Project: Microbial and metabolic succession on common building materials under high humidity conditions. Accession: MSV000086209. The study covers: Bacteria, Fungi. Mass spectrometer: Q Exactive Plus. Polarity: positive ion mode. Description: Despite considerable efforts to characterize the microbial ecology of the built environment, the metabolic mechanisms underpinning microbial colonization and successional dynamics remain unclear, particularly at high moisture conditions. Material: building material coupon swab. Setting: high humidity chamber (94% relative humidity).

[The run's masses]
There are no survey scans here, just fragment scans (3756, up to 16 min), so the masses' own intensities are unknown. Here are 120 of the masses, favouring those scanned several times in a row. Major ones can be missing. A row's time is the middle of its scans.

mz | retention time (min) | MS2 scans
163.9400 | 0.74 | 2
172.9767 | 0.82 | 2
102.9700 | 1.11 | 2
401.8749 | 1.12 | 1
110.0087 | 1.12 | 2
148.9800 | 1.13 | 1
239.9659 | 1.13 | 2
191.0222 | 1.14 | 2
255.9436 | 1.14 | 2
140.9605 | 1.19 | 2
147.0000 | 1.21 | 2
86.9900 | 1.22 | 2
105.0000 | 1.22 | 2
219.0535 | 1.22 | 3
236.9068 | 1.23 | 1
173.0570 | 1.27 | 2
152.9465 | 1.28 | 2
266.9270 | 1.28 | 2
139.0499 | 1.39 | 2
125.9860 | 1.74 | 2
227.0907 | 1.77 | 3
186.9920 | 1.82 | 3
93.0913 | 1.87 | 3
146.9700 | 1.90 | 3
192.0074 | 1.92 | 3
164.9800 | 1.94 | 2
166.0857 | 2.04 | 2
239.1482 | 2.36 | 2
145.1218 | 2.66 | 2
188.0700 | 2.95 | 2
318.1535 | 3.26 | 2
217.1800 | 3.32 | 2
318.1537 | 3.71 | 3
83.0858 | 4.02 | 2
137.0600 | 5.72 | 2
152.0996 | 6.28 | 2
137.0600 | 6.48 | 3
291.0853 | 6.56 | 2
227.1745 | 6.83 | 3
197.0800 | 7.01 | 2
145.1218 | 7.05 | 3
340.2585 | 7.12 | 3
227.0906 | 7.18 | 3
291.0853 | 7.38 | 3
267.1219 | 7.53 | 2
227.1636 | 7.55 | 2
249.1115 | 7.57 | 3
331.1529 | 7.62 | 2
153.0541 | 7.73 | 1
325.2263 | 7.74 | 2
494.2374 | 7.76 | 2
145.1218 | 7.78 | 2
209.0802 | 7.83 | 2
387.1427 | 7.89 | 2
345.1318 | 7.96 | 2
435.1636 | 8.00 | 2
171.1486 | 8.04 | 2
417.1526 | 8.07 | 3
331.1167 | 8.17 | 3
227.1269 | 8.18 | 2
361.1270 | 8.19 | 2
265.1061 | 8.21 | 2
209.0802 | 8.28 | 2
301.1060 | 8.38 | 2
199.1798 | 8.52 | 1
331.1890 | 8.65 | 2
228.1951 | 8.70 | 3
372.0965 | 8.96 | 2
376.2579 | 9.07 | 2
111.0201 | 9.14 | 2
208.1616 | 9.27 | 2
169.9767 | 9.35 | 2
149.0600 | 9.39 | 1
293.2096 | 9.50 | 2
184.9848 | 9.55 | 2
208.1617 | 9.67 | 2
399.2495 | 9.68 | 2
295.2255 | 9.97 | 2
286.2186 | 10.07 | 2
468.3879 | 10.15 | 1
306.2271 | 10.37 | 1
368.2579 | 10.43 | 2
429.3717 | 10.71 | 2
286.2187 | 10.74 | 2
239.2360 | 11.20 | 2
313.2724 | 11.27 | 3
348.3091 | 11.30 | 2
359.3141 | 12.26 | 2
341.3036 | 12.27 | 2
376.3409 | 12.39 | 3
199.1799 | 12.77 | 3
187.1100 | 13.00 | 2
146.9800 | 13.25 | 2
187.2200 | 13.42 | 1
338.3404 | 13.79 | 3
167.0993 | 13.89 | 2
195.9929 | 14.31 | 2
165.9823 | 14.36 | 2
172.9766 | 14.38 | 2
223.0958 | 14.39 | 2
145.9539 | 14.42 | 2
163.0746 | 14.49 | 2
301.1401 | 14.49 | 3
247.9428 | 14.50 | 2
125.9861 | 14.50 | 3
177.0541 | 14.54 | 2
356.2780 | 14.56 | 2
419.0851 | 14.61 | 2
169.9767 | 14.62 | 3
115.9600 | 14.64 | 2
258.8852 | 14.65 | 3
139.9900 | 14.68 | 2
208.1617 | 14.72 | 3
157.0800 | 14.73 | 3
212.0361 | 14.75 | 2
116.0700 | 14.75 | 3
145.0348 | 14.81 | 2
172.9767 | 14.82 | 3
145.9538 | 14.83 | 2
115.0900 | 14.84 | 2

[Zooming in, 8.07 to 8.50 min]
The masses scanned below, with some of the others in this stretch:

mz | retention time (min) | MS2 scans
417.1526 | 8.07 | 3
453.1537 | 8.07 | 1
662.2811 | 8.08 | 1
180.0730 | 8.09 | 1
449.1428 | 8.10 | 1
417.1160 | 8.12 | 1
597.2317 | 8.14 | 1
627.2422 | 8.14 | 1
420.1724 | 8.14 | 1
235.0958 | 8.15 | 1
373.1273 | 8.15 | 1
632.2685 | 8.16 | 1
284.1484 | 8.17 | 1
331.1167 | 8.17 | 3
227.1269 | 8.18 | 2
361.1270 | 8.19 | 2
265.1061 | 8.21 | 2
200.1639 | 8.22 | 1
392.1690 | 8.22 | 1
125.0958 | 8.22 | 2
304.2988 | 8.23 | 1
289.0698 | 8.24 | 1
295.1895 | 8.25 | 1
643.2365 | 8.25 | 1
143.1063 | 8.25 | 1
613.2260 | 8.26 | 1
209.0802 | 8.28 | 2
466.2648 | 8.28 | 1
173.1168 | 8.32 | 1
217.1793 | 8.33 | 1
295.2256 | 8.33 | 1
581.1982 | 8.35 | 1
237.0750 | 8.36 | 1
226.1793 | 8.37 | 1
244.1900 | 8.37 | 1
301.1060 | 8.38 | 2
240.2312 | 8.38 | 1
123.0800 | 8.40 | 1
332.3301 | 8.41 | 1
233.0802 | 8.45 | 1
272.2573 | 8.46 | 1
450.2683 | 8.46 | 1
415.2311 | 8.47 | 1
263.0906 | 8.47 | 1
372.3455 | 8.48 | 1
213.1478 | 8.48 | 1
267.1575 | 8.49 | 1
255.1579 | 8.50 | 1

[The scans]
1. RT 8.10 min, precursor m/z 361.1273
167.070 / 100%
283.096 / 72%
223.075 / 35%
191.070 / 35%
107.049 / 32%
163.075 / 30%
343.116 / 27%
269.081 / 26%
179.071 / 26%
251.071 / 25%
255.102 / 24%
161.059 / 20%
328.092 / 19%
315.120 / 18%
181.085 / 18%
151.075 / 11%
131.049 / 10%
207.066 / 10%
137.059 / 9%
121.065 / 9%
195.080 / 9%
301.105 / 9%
Likely formula C19H20O7 ([M+H]+, ion C19H21O7+).
Assigned peaks: m/z 343.116 C19H19O6+ loss of H2O | m/z 315.120 C18H19O5+ loss of CH2O2 | m/z 301.105 C17H17O5+ loss of C2H4O2 | m/z 283.096 C17H15O4+ loss of C2H6O3 | m/z 269.081 C16H13O4+ loss of C3H8O3 | m/z 255.102 C16H15O3+ | m/z 251.071 C16H11O3+ | m/z 223.075 C15H11O2+ | m/z 207.066 C11H11O4+ | m/z 195.080 C14H11O+ | m/z 191.070 C11H11O3+ | m/z 181.085 C10H13O3+ | m/z 179.071 C10H11O3+ | m/z 167.070 C9H11O3+ | m/z 163.075 C10H11O2+ | m/z 161.059 C10H9O2+ | m/z 151.075 C9H11O2+ | m/z 137.059 C8H9O2+ | m/z 131.049 C9H7O+ | m/z 121.065 C8H9O+ | m/z 107.049 C7H7O+

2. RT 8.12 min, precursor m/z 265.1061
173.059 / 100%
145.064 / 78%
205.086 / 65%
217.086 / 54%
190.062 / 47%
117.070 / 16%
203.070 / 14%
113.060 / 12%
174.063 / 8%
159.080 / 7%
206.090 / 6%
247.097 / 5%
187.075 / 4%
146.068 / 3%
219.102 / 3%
Ion formula C14H17O5+; adduct and structure open.
Assigned peaks: m/z 247.097 C14H15O4+ loss of H2O | m/z 217.086 C13H13O3+ loss of CH4O2 | m/z 205.086 C12H13O3+ loss of C2H4O2 | m/z 203.070 C12H11O3+ loss of C2H6O2 | m/z 190.062 C11H10O3+• | m/z 187.075 C12H11O2+ loss of C2H6O3 | m/z 173.059 C11H9O2+ loss of C3H8O3 | m/z 159.080 C11H11O+ | m/z 145.064 C10H9O+ | m/z 117.070 C9H9+ | m/z 113.060 C6H9O2+

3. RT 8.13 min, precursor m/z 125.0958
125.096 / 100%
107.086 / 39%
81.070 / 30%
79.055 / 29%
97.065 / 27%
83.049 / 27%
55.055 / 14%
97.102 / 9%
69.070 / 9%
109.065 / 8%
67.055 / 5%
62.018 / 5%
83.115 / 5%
Ion formula C8H13O+; adduct and structure open.
Assigned peaks: m/z 125.096 C8H13O+ precursor | m/z 109.065 C7H9O+ loss of CH4 | m/z 107.086 C8H11+ loss of H2O | m/z 97.102 C7H13+ loss of CO | m/z 97.065 C6H9O+ loss of C2H4 | m/z 83.049 C5H7O+ loss of C3H6 | m/z 81.070 C6H9+ loss of C2H4O | m/z 79.055 C6H7+ loss of C2H6O | m/z 69.070 C5H9+ loss of C3H4O | m/z 67.055 C5H7+ loss of C3H6O | m/z 55.055 C4H7+ loss of C4H6O

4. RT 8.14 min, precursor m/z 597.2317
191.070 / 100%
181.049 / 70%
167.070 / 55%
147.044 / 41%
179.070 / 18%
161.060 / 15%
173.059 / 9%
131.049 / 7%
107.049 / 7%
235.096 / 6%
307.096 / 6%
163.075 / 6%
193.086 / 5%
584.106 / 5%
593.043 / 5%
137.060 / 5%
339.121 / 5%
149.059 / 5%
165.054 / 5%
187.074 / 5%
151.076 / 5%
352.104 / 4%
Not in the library, but it fragments like HDPP-syringaresinol (COc1cc(C(=O)C(CO)Oc2c(OC)cc(C3OCC4C(c5cc(OC)c(O)c(OC)c5)OCC34)cc2OC)cc(OC)c1O) offset by -46.0055 = -CH2O2. That gives C32H36O11 ([M+H]+). The scaffold is a hypothesis.
Assigned peaks: m/z 339.121 C20H19O5+ | m/z 235.096 C13H15O4+ | m/z 193.086 C11H13O3+ | m/z 191.070 C11H11O3+ | m/z 181.049 C9H9O4+ | m/z 179.070 C10H11O3+ | m/z 173.059 C11H9O2+ | m/z 167.070 C9H11O3+ | m/z 165.054 C9H9O3+ | m/z 163.075 C10H11O2+ | m/z 161.060 C10H9O2+ | m/z 149.059 C9H9O2+ | m/z 137.060 C8H9O2+ | m/z 131.049 C9H7O+ | m/z 107.049 C7H7O+

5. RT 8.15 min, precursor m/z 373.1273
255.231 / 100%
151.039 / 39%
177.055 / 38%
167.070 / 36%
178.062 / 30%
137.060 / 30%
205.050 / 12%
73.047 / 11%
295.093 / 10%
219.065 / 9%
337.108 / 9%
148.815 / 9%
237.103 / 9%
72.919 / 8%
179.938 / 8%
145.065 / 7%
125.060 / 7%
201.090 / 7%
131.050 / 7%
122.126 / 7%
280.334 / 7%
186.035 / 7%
Ion formula probably C20H21O7+.
Assigned peaks: m/z 337.108 C20H17O5+ loss of 2 H2O | m/z 219.065 C12H11O4+ | m/z 205.050 C11H9O4+ | m/z 201.090 C13H13O2+ | m/z 178.062 C10H10O3+• | m/z 177.055 C10H9O3+ | m/z 167.070 C9H11O3+ | m/z 151.039 C8H7O3+ | m/z 145.065 C10H9O+ | m/z 137.060 C8H9O2+ | m/z 131.050 C9H7O+ | m/z 125.060 C7H9O2+

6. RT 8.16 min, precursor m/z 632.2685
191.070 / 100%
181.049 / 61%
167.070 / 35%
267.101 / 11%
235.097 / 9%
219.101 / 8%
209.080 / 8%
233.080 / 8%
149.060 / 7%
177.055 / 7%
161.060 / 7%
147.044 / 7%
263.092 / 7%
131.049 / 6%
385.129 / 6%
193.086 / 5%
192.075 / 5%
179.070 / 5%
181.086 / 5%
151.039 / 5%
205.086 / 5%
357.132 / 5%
Tentatively buddlenol C, COc1cc(C(O)C(CO)Oc2c(OC)cc(C3OCC4C(c5cc(OC)c(O)c(OC)c5)OCC34)cc2OC)ccc1O or a related isomer (C32H38O12, [M+NH4]+). Likely class: Furanoid lignans.
Assigned peaks: m/z 385.129 C21H21O7+ | m/z 357.132 C20H21O6+ | m/z 267.101 C17H15O3+ | m/z 263.092 C14H15O5+ | m/z 235.097 C13H15O4+ | m/z 233.080 C13H13O4+ | m/z 219.101 C13H15O3+ | m/z 209.080 C11H13O4+ | m/z 205.086 C12H13O3+ | m/z 193.086 C11H13O3+ | m/z 191.070 C11H11O3+ | m/z 181.086 C10H13O3+ | m/z 181.049 C9H9O4+ | m/z 179.070 C10H11O3+ | m/z 177.055 C10H9O3+ | m/z 167.070 C9H11O3+ | m/z 161.060 C10H9O2+ | m/z 151.039 C8H7O3+ | m/z 149.060 C9H9O2+ | m/z 147.044 C9H7O2+ | m/z 131.049 C9H7O+

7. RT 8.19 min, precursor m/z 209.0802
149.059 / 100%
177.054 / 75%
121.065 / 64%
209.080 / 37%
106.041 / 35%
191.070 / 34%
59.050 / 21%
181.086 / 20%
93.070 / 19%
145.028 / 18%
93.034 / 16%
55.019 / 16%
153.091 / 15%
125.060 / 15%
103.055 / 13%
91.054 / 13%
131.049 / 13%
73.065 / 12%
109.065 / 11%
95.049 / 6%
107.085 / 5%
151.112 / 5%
Ion formula C11H13O4+; adduct and structure open.
Assigned peaks: m/z 209.080 C11H13O4+ precursor | m/z 191.070 C11H11O3+ loss of H2O | m/z 181.086 C10H13O3+ loss of CO | m/z 177.054 C10H9O3+ loss of CH4O | m/z 153.091 C9H13O2+ loss of C2O2 | m/z 149.059 C9H9O2+ loss of C2H4O2 | m/z 145.028 C9H5O2+ | m/z 131.049 C9H7O+ loss of C2H6O3 | m/z 125.060 C7H9O2+ loss of C4H4O2 | m/z 121.065 C8H9O+ loss of C3H4O3 | m/z 109.065 C7H9O+ | m/z 107.085 C8H11+ | m/z 106.041 C7H6O+• | m/z 103.055 C8H7+ | m/z 95.049 C6H7O+ | m/z 93.070 C7H9+ | m/z 93.034 C6H5O+ | m/z 91.054 C7H7+ | m/z 73.065 C4H9O+ | m/z 59.050 C3H7O+ | m/z 55.019 C3H3O+

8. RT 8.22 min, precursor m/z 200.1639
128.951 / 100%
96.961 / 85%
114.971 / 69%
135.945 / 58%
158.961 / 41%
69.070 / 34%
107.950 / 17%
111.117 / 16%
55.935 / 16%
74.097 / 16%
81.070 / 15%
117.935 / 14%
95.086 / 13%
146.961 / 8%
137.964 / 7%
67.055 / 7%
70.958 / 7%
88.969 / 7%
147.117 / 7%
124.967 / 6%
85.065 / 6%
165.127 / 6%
Ion formula C11H22NO2+; adduct and structure open. This scan alone may not settle the call. Some main peaks are unassigned, so the spectrum may be mixed.

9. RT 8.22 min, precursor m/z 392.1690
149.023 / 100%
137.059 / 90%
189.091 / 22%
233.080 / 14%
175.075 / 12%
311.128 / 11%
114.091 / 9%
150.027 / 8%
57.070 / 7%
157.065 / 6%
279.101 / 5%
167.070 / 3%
[M+NH4]+ of C20H22O7: Nortrachelogenin, COc1cc(CC2COC(=O)C2(O)Cc2ccc(O)c(OC)c2)ccc1O, or an isomer much like it. Likely class: Furanoid lignans.
Assigned peaks: m/z 311.128 C19H19O4+ | m/z 279.101 C18H15O3+ | m/z 233.080 C13H13O4+ | m/z 189.091 C12H13O2+ | m/z 175.075 C11H11O2+ | m/z 157.065 C11H9O+ | m/z 149.023 C8H5O3+ | m/z 137.059 C8H9O2+ | m/z 57.070 C4H9+
Possible structures for C20H22O7 [M+NH4]+ (probability): Nortrachelogenin, COc1cc(CC2COC(=O)C2(O)Cc2ccc(O)c(OC)c2)ccc1O 12% | Hydroxymatairesinol, COc1cc(CC2C(=O)OCC2C(O)c2ccc(O)c(OC)c2)ccc1O 5% | COc1ccc(CC2COC(=O)C2(O)Cc2ccc(O)c(OC)c2)cc1O (in silico) 4% | not listed 79%

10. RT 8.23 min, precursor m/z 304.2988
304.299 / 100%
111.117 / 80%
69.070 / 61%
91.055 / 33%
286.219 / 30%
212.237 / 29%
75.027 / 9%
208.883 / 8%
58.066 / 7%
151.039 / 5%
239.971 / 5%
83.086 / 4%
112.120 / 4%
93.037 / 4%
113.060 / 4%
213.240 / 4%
[M]+ of C21H38N: Benzododecinium, CCCCCCCCCCCC[N+](C)(C)Cc1ccccc1, or an isomer much like it. Likely class: Benzene and substituted derivatives.
Assigned peaks: m/z 304.299 C21H38N+ precursor | m/z 212.237 C14H30N+ loss of C7H8 | m/z 111.117 C8H15+ | m/z 91.055 C7H7+ | m/z 83.086 C6H11+ | m/z 69.070 C5H9+ | m/z 58.066 C3H8N+

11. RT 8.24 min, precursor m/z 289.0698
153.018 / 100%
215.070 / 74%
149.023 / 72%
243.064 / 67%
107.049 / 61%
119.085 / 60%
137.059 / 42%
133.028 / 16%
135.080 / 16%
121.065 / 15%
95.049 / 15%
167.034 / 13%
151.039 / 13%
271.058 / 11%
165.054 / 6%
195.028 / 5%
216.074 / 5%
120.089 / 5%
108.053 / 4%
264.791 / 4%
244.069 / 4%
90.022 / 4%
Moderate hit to Dihydrokaempferol, O=C1c2c(O)cc(O)cc2OC(c2ccc(O)cc2)C1O; C15H12O6 as [M+H]+. The formula is firmer than the structure.
Assigned peaks: m/z 271.058 C15H11O5+ loss of H2O | m/z 243.064 C14H11O4+ loss of CH2O2 | m/z 215.070 C13H11O3+ loss of C2H2O3 | m/z 195.028 C9H7O5+ loss of C6H6O | m/z 167.034 C8H7O4+ | m/z 153.018 C7H5O4+ | m/z 149.023 C8H5O3+ | m/z 107.049 C7H7O+

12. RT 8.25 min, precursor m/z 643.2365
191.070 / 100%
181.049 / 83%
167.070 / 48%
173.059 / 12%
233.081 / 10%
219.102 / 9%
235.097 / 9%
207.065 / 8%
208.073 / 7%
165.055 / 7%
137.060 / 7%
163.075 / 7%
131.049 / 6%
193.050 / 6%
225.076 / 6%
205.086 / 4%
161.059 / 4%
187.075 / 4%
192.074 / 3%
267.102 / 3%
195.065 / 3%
Neutral formula C33H38O13 ([M+H]+); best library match HDPP-syringaresinol, SMILES COc1cc(C(=O)C(CO)Oc2c(OC)cc(C3OCC4C(c5cc(OC)c(O)c(OC)c5)OCC34)cc2OC)cc(OC)c1O.
Assigned peaks: m/z 267.102 C17H15O3+ | m/z 235.097 C13H15O4+ | m/z 233.081 C13H13O4+ | m/z 225.076 C11H13O5+ (*C(CO)C(=O)c1cc(OC)c(O)c(OC)c1) | m/z 219.102 C13H15O3+ | m/z 207.065 C11H11O4+ | m/z 205.086 C12H13O3+ | m/z 195.065 C10H11O4+ | m/z 191.070 C11H11O3+ | m/z 187.075 C12H11O2+ | m/z 181.049 C9H9O4+ (*C(=O)c1cc(OC)c(O)c(OC)c1) | m/z 173.059 C11H9O2+ | m/z 167.070 C9H11O3+ | m/z 165.055 C9H9O3+ | m/z 163.075 C10H11O2+ | m/z 161.059 C10H9O2+ | m/z 137.060 C8H9O2+ | m/z 131.049 C9H7O+

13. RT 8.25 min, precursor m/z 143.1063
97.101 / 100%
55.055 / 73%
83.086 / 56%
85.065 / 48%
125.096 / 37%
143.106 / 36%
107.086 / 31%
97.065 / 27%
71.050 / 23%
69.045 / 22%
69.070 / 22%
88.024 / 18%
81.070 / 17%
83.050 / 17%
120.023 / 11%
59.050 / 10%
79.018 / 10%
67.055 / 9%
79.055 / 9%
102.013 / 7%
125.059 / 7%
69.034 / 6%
Likely formula C8H14O2 ([M+H]+, ion C8H15O2+).
Assigned peaks: m/z 143.106 C8H15O2+ precursor | m/z 125.096 C8H13O+ loss of H2O | m/z 107.086 C8H11+ loss of 2 H2O | m/z 97.101 C7H13+ loss of CH2O2 | m/z 97.065 C6H9O+ loss of C2H6O | m/z 85.065 C5H9O+ loss of C3H6O | m/z 83.086 C6H11+ loss of C2H4O2 | m/z 83.050 C5H7O+ loss of C3H8O | m/z 81.070 C6H9+ loss of C2H6O2 | m/z 79.055 C6H7+ | m/z 71.050 C4H7O+ loss of C4H8O | m/z 69.070 C5H9+ loss of C3H6O2 | m/z 69.034 C4H5O+ loss of C4H10O | m/z 67.055 C5H7+ loss of C3H8O2 | m/z 59.050 C3H7O+ loss of C5H8O | m/z 55.055 C4H7+ loss of C4H8O2

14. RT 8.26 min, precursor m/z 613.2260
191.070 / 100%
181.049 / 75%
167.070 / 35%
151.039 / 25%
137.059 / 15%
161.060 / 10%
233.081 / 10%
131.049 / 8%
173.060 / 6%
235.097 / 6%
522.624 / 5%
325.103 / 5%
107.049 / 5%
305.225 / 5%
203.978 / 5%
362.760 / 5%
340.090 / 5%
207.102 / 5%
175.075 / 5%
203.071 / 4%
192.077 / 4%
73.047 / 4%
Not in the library, but it fragments like HDPP-syringaresinol (COc1cc(C(=O)C(CO)Oc2c(OC)cc(C3OCC4C(c5cc(OC)c(O)c(OC)c5)OCC34)cc2OC)cc(OC)c1O) offset by -30.0106 = -CH2O. Likely C32H36O12, observed as [M+H]+. The formula is firmer than the structure.
Assigned peaks: m/z 235.097 C13H15O4+ | m/z 233.081 C13H13O4+ | m/z 203.071 C12H11O3+ | m/z 191.070 C11H11O3+ | m/z 181.049 C9H9O4+ | m/z 175.075 C11H11O2+ | m/z 173.060 C11H9O2+ | m/z 167.070 C9H11O3+ | m/z 161.060 C10H9O2+ | m/z 151.039 C8H7O3+ | m/z 137.059 C8H9O2+ | m/z 131.049 C9H7O+ | m/z 107.049 C7H7O+

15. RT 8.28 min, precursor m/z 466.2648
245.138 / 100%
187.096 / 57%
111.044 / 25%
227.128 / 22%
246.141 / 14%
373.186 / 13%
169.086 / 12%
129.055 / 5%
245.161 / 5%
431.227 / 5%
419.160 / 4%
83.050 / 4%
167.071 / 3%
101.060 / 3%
Likely formula C21H36O10 ([M+NH4]+, ion C21H40NO10+).
Assigned peaks: m/z 431.227 C21H35O9+ loss of H2O + NH3 | m/z 373.186 C18H29O8+ | m/z 245.138 C12H21O5+ | m/z 227.128 C12H19O4+ | m/z 187.096 C9H15O4+ | m/z 169.086 C9H13O3+ | m/z 129.055 C6H9O3+ | m/z 111.044 C6H7O2+
Possible structures for C21H36O10 [M+NH4]+ (probability): CC(O)COC(=O)CCCCC(=O)OCC(C)OC(=O)CCCCC(=O)OCC(C)O (in silico) 6% | CC(COC(=O)CCCCC(=O)O)OCC(C)OCC(C)OC(=O)CCCCC(=O)O 4% | not listed 90%

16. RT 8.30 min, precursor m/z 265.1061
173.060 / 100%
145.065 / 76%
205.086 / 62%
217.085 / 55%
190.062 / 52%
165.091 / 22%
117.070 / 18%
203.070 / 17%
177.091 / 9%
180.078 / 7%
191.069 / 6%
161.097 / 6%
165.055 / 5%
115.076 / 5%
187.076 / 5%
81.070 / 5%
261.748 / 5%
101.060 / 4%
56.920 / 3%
Ion formula C14H17O5+; adduct and structure open.
Assigned peaks: m/z 217.085 C13H13O3+ loss of CH4O2 | m/z 205.086 C12H13O3+ loss of C2H4O2 | m/z 203.070 C12H11O3+ loss of C2H6O2 | m/z 191.069 C11H11O3+ loss of C3H6O2 | m/z 190.062 C11H10O3+• | m/z 187.076 C12H11O2+ loss of C2H6O3 | m/z 177.091 C11H13O2+ loss of C3H4O3 | m/z 173.060 C11H9O2+ loss of C3H8O3 | m/z 165.091 C10H13O2+ | m/z 165.055 C9H9O3+ | m/z 145.065 C10H9O+ | m/z 117.070 C9H9+ | m/z 115.076 C6H11O2+ | m/z 81.070 C6H9+

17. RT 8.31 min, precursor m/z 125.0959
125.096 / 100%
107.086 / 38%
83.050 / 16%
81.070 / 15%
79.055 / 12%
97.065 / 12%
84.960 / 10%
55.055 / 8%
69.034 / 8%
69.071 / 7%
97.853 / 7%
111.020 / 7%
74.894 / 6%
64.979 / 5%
Ion formula C8H13O+; adduct and structure open.
Assigned peaks: m/z 125.096 C8H13O+ precursor | m/z 107.086 C8H11+ loss of H2O | m/z 97.065 C6H9O+ loss of C2H4 | m/z 83.050 C5H7O+ loss of C3H6 | m/z 81.070 C6H9+ loss of C2H4O | m/z 79.055 C6H7+ loss of C2H6O | m/z 69.071 C5H9+ loss of C3H4O | m/z 69.034 C4H5O+ loss of C4H8 | m/z 55.055 C4H7+ loss of C4H6O

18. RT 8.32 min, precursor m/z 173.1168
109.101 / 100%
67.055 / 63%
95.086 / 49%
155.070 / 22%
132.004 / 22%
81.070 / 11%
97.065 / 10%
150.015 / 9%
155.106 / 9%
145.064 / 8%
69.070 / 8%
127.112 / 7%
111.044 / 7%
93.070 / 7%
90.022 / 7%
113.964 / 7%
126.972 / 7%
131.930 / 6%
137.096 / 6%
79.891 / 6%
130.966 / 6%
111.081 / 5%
Ion formula C9H17O3+; adduct and structure open.
Assigned peaks: m/z 155.106 C9H15O2+ loss of H2O | m/z 137.096 C9H13O+ loss of 2 H2O | m/z 127.112 C8H15O+ loss of CH2O2 | m/z 111.081 C7H11O+ loss of C2H6O2 | m/z 111.044 C6H7O2+ | m/z 109.101 C8H13+ loss of CH2O2 + H2O | m/z 97.065 C6H9O+ loss of C3H8O2 | m/z 95.086 C7H11+ loss of C2H6O3 | m/z 93.070 C7H9+ | m/z 81.070 C6H9+ loss of C3H8O3 | m/z 69.070 C5H9+ | m/z 67.055 C5H7+

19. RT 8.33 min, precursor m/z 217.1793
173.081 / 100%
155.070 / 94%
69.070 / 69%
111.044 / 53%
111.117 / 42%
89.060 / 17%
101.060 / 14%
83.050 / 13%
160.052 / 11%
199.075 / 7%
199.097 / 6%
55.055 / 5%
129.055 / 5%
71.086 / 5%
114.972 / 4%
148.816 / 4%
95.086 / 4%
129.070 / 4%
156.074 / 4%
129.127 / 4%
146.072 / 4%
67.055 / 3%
Likely formula C12H24O3 ([M+H]+, ion C12H25O3+).

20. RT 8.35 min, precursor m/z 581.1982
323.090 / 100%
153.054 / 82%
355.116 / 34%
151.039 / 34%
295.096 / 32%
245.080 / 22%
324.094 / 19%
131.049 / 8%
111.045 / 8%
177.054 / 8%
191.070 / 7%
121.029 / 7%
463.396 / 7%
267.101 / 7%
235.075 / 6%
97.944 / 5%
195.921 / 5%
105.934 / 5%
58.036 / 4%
Small ions: 111.045 C6H7O2+. Formula candidates: C31H33O11+ 0.16; C26H33N2O13+ 0.10.

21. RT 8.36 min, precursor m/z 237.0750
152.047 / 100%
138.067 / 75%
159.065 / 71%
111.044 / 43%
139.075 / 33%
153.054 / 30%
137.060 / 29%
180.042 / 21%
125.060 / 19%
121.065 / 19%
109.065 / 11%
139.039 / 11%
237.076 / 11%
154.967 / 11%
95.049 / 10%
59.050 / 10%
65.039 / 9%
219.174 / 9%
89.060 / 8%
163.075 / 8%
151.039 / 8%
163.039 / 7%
Ion formula C12H13O5+; adduct and structure open.
Assigned peaks: m/z 237.076 C12H13O5+ precursor | m/z 180.042 C9H8O4+• | m/z 163.075 C10H11O2+ loss of C2H2O3 | m/z 163.039 C9H7O3+ loss of C3H6O2 | m/z 153.054 C8H9O3+ loss of C4H4O2 | m/z 152.047 C8H8O3+• | m/z 151.039 C8H7O3+ loss of C4H6O2 | m/z 139.075 C8H11O2+ loss of C4H2O3 | m/z 139.039 C7H7O3+ loss of C5H6O2 | m/z 138.067 C8H10O2+• | m/z 137.060 C8H9O2+ | m/z 125.060 C7H9O2+ | m/z 121.065 C8H9O+ | m/z 111.044 C6H7O2+ | m/z 109.065 C7H9O+ | m/z 95.049 C6H7O+ | m/z 89.060 C4H9O2+ | m/z 65.039 C5H5+ | m/z 59.050 C3H7O+

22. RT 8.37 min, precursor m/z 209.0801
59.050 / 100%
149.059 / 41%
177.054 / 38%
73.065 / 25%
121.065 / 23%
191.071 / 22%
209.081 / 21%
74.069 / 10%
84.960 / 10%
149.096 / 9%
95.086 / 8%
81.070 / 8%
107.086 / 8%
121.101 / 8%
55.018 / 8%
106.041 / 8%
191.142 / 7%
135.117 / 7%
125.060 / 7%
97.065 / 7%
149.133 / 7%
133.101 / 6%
Ion formula C11H13O4+; adduct and structure open.
Assigned peaks: m/z 209.081 C11H13O4+ precursor | m/z 191.071 C11H11O3+ loss of H2O | m/z 177.054 C10H9O3+ loss of CH4O | m/z 149.059 C9H9O2+ loss of C2H4O2 | m/z 125.060 C7H9O2+ loss of C4H4O2 | m/z 121.101 C9H13+ loss of C2O4 | m/z 121.065 C8H9O+ loss of C3H4O3 | m/z 107.086 C8H11+ | m/z 97.065 C6H9O+ | m/z 95.086 C7H11+ | m/z 81.070 C6H9+ | m/z 73.065 C4H9O+ | m/z 59.050 C3H7O+ | m/z 55.018 C3H3O+

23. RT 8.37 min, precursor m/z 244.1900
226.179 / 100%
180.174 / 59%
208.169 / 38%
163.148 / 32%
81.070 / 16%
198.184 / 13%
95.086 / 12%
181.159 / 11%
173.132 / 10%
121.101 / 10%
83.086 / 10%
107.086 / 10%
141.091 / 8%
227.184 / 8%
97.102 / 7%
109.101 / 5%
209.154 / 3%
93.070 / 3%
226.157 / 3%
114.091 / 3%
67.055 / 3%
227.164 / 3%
Likely formula C13H25NO3 ([M+H]+, ion C13H26NO3+). Likely class: Fatty Acyls.
Assigned peaks: m/z 226.179 C13H24NO2+ loss of H2O | m/z 208.169 C13H22NO+ loss of 2 H2O | m/z 198.184 C12H24NO+ loss of CH2O2 | m/z 181.159 C12H21O+ loss of CH5NO2 | m/z 180.174 C12H22N+ loss of CH2O2 + H2O | m/z 173.132 C13H17+ | m/z 163.148 C12H19+ | m/z 141.091 C8H13O2+ | m/z 121.101 C9H13+ | m/z 109.101 C8H13+ | m/z 107.086 C8H11+ | m/z 97.102 C7H13+ | m/z 95.086 C7H11+ | m/z 83.086 C6H11+ | m/z 81.070 C6H9+
Possible structures for C13H25NO3 [M+H]+ (probability): 13-amino-13-oxotridecanoic acid, NC(=O)CCCCCCCCCCCC(=O)O (in silico) 21% | not listed 79%

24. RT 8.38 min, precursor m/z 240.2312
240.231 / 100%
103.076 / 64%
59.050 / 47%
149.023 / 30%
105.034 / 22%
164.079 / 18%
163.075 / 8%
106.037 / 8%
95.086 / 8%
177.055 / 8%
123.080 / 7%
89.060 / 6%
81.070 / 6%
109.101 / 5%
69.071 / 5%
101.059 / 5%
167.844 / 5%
Ion formula C15H30NO+; adduct and structure open. Possibly formed in the source.

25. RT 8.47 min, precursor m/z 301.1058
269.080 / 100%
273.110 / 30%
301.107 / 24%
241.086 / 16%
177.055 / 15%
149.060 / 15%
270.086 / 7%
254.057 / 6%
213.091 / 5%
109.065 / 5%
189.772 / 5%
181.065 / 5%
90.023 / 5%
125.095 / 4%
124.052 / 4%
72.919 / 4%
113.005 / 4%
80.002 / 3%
Ion formula C17H17O5+; adduct and structure open.
Assigned peaks: m/z 301.107 C17H17O5+ precursor | m/z 273.110 C16H17O4+ loss of CO | m/z 269.080 C16H13O4+ loss of CH4O | m/z 241.086 C15H13O3+ loss of C2H4O2 | m/z 213.091 C14H13O2+ loss of C3H4O3 | m/z 181.065 C13H9O+ | m/z 177.055 C10H9O3+ | m/z 149.060 C9H9O2+ | m/z 109.065 C7H9O+

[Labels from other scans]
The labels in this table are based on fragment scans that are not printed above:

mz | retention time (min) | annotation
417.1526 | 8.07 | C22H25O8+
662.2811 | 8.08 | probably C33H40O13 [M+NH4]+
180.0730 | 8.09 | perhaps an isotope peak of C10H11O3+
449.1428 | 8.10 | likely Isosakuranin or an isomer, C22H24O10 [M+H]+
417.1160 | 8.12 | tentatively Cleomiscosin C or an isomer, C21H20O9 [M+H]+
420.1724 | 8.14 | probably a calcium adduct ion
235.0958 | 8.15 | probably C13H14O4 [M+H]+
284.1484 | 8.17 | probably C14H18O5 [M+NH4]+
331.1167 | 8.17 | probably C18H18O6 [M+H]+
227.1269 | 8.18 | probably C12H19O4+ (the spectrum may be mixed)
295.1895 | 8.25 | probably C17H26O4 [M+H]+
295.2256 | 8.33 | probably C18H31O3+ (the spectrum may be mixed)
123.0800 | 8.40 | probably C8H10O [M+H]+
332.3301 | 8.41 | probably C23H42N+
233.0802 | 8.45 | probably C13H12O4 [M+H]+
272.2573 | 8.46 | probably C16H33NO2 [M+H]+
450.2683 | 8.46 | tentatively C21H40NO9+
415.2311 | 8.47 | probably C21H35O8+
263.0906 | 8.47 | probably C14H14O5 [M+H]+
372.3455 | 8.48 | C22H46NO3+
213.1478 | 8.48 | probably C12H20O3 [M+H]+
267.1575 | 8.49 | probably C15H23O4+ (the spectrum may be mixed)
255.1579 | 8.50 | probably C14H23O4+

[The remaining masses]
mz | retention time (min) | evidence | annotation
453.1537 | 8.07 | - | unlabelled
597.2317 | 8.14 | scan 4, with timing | probably [M+H-H2O]+ of the molecule that gives 632.2685 (tentatively buddlenol C or an isomer)
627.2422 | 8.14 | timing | probably [M+H-H2O]+ of the molecule that gives 662.2811 (C33H40O13)
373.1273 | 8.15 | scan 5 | tentatively C20H21O7+
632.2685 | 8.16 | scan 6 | tentatively buddlenol C or an isomer, C32H38O12 [M+NH4]+
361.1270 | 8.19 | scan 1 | probably C19H20O7 [M+H]+
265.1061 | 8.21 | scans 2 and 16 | C14H17O5+
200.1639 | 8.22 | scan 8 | probably C11H22NO2+ (the spectrum may be mixed)
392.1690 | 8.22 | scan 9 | Nortrachelogenin or an isomer, C20H22O7 [M+NH4]+
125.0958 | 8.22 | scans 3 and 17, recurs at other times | C8H13O+ (perhaps background, or a peak's tail)
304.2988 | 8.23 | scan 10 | Benzododecinium or an isomer, C21H38N [M]+, usually a lab contaminant
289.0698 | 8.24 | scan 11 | tentatively Dihydrokaempferol or an isomer, C15H12O6 [M+H]+
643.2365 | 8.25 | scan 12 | putatively HDPP-syringaresinol, C33H38O13 [M+H]+
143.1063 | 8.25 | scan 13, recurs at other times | probably C8H14O2 [M+H]+ (perhaps background, or a peak's tail)
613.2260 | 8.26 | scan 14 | probably C32H36O12 [M+H]+
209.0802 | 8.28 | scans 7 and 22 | C11H13O4+
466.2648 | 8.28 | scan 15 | probably C21H36O10 [M+NH4]+
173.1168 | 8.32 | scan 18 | C9H17O3+
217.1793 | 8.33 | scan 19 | probably C12H24O3 [M+H]+
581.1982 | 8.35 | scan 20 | unlabelled
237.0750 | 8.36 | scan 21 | C12H13O5+
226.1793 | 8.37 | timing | probably [M+H-H2O]+ of the molecule that gives 244.1900 (C13H25NO3)
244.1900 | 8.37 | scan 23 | probably C13H25NO3 [M+H]+
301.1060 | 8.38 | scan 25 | C17H17O5+
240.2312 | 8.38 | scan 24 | probably C15H30NO+

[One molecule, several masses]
- At 8.08 min, 2 masses probably come from one molecule, C33H40O13: 662.2811 [M+NH4]+ and 627.2422 [M+H-H2O]+.
- At 8.16 min, 2 masses probably come from one molecule, tentatively buddlenol C or an isomer (C32H38O12): 632.2685 [M+NH4]+ and 597.2317 [M+H-H2O]+.
- At 8.37 min, 2 masses probably come from one molecule, C13H25NO3: 244.1900 [M+H]+ and 226.1793 [M+H-H2O]+.